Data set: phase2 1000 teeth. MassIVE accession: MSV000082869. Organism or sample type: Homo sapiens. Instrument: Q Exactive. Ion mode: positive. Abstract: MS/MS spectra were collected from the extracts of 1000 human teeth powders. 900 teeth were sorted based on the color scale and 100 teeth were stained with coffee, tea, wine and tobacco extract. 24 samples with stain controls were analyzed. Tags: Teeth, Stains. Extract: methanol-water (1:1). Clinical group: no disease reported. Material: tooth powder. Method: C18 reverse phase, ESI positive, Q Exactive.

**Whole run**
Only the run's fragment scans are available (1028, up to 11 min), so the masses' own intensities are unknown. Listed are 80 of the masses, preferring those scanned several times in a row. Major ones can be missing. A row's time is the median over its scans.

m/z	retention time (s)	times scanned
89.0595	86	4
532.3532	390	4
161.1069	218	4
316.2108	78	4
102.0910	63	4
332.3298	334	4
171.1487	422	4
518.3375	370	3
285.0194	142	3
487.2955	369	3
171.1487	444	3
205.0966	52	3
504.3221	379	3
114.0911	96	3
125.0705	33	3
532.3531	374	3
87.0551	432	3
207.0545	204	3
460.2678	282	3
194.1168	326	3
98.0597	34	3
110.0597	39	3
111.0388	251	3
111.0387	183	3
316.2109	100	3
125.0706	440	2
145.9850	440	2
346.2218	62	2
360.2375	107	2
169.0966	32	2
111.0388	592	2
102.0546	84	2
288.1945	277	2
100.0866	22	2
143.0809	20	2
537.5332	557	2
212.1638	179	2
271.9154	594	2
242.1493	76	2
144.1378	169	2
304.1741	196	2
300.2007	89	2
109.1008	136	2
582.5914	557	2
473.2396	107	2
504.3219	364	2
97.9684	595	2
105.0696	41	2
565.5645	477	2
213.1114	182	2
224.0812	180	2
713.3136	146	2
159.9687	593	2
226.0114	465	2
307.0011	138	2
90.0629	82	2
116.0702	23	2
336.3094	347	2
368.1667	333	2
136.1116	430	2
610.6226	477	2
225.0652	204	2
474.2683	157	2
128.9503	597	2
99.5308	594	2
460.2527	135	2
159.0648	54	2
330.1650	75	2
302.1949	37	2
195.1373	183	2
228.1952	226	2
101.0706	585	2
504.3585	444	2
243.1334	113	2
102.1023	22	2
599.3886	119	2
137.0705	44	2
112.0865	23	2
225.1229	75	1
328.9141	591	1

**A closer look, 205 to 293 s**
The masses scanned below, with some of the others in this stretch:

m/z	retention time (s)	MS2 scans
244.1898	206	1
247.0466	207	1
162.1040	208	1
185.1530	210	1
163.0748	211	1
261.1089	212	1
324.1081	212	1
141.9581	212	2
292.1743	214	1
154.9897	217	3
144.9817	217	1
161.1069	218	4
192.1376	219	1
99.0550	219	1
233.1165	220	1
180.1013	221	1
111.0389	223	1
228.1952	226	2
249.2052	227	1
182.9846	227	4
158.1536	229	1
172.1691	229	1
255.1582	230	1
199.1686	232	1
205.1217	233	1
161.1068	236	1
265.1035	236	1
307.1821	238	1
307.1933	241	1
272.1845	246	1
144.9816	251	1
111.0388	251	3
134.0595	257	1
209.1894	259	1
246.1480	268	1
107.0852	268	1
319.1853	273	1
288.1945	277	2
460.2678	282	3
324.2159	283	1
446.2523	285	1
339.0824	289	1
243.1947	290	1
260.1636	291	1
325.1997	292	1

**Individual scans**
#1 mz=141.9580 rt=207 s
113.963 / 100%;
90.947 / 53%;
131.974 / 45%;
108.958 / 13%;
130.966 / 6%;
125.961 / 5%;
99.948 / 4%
Reads as inorganic or metal-containing ion. (p = 0.80)

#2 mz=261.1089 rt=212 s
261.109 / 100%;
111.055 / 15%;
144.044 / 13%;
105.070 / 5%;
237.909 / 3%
Tentative composition C13H18NaO4+. A better scan would help confirm this.

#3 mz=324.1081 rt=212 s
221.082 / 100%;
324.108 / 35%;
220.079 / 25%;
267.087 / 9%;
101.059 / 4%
Reads as siloxane background ion. (p = 0.95)

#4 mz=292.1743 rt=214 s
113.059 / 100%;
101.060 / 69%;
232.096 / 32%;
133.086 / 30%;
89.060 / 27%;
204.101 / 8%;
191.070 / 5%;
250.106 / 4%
Tentative composition C13H26NO6+. (p = 0.76).
Peak assignments: m/z 89.060 C4H9O2+; m/z 101.060 C5H9O2+; m/z 113.059 C6H9O2+; m/z 133.086 C6H13O3+; m/z 204.101 C12H14NO2+

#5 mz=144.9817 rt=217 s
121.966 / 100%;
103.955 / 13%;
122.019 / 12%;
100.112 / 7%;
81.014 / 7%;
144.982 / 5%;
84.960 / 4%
Reads as inorganic or metal-containing ion. (p = 0.80)

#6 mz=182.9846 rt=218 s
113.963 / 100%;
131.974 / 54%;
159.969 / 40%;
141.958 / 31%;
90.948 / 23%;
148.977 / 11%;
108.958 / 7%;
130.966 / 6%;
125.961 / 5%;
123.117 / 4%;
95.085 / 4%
Reads as inorganic or metal-containing ion. (p = 0.80)

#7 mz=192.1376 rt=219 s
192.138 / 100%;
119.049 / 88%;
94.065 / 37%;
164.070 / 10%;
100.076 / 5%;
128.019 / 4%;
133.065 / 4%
[M+H]+ of C12H17NO, probably DEET, CCN(CC)C(=O)c1cccc(C)c1. (p = 0.85). Likely class: Benzene and substituted derivatives.
Peak assignments: m/z 94.065 C6H8N+; m/z 100.076 C5H10NO+; m/z 119.049 C8H7O+; m/z 133.065 C9H9O+; m/z 192.138 precursor
Candidates for C12H17NO [M+H]+, with the chance of each: DEET, CCN(CC)C(=O)c1cccc(C)c1, p=0.85; other, p=0.15

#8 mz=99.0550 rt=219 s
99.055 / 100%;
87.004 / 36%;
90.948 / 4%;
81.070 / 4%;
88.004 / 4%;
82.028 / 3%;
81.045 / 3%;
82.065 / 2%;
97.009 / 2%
Likely formula C4H6N2O ([M+H]+, ion C4H7N2O+).

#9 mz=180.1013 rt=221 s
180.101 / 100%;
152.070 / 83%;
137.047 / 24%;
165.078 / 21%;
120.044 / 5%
[M+H]+ of C10H13NO2; best candidate, uncertain: ethyl 4-(methylamino)benzoate, CCOC(=O)c1ccc(NC)cc1. (p = 0.54). Likely class: Benzene and substituted derivatives.
Peak assignments: m/z 120.044 C7H6NO+; m/z 137.047 C7H7NO2+•; m/z 152.070 C8H10NO2+; m/z 165.078 C9H11NO2+•; m/z 180.101 precursor
Candidates for C10H13NO2 [M+H]+, with the chance of each: ethyl 4-(methylamino)benzoate, CCOC(=O)c1ccc(NC)cc1, p=0.54; other, p=0.46

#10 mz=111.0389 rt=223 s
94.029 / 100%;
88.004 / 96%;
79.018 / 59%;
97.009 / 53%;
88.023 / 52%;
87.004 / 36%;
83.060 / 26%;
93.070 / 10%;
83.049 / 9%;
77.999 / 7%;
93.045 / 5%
Unassigned.

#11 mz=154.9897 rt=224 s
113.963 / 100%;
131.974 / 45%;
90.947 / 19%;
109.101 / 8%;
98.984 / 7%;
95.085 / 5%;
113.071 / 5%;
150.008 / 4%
Reads as inorganic or metal-containing ion. (p = 0.80)

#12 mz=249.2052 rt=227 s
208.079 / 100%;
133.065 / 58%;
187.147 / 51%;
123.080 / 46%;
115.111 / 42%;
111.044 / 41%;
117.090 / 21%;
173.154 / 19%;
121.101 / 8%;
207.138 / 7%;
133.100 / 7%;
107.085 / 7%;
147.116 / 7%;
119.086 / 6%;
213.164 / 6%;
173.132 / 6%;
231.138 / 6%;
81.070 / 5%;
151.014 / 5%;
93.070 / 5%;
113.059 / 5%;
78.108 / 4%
Tentative composition C13H29O4+.

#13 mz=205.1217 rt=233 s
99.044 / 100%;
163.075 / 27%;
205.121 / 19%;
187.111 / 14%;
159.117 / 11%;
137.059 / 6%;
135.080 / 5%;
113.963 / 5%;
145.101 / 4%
Composition C13H17O2+; not identified further. (p = 1.00).
Peak assignments: m/z 99.044 C5H7O2+; m/z 135.080 C9H11O+; m/z 137.059 C8H9O2+; m/z 145.101 C11H13+; m/z 159.117 C12H15+; m/z 163.075 C10H11O2+; m/z 187.111 C13H15O+; m/z 205.121 precursor

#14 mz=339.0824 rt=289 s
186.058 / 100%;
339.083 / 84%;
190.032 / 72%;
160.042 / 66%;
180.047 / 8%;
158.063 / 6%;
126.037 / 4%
Tentative: Pyochelin Methyl Ester (C15H18N2O3S2, [M+H]+), C1(C2CSC(c3ccccc3O)=N2)SCC(C(=O)OC)N1C, or a close isomer.
Peak assignments: m/z 126.037 C6H8NS+; m/z 158.063 C7H12NOS+; m/z 160.042 C6H10NO2S+; m/z 180.047 C9H10NOS+; m/z 186.058 C8H12NO2S+; m/z 190.032 C10H8NOS+; m/z 339.083 precursor

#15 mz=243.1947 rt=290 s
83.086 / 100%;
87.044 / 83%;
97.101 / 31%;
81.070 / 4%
Composition C14H27O3+; not identified further. (p = 1.00).
Peak assignments: m/z 81.070 C6H9+; m/z 83.086 C6H11+; m/z 87.044 C4H7O2+; m/z 97.101 C7H13+

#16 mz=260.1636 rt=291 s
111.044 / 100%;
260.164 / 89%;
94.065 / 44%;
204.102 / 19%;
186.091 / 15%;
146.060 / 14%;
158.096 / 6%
Likely formula C16H21NO2 ([M+H]+, ion C16H22NO2+). (p = 0.88). Likely class: Benzene and substituted derivatives.
Peak assignments: m/z 94.065 C6H8N+; m/z 111.044 C6H7O2+; m/z 146.060 C9H8NO+; m/z 158.096 C11H12N+; m/z 186.091 C12H12NO+; m/z 204.102 C12H14NO2+; m/z 260.164 precursor

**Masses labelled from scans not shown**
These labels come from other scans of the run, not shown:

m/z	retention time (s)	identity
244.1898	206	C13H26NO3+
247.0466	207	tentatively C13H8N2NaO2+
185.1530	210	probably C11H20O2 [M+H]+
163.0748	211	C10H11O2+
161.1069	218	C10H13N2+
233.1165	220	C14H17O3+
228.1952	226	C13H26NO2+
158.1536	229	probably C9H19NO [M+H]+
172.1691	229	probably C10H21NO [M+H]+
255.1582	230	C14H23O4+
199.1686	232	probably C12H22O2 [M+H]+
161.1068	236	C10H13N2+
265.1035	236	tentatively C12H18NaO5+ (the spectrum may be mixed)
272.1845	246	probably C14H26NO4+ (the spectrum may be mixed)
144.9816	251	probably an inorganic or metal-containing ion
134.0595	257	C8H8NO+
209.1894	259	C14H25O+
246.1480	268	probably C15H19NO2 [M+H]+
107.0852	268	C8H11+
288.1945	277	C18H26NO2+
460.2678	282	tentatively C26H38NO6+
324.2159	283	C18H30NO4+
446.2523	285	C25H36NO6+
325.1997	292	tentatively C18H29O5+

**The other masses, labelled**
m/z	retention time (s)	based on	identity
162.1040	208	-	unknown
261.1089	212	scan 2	tentatively C13H18NaO4+
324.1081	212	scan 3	probably a siloxane background ion
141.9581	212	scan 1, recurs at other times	probably an inorganic or metal-containing ion (perhaps background, or a peak's tail)
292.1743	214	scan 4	tentatively C13H26NO6+
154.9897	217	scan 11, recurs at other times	probably an inorganic or metal-containing ion (perhaps background, or a peak's tail)
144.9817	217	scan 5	probably an inorganic or metal-containing ion
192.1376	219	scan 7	likely DEET, C12H17NO [M+H]+
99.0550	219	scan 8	probably C4H6N2O [M+H]+
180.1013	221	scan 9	tentatively ethyl 4-(methylamino)benzoate, C10H13NO2 [M+H]+
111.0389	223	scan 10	unknown
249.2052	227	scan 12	tentatively C13H29O4+
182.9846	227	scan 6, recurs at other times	probably an inorganic or metal-containing ion (perhaps background, or a peak's tail)
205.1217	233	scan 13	C13H17O2+
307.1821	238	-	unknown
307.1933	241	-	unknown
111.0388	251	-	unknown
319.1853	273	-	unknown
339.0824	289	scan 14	tentatively Pyochelin Methyl Ester or an isomer, C15H18N2O3S2 [M+H]+
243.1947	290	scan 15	C14H27O3+
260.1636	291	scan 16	probably C16H21NO2 [M+H]+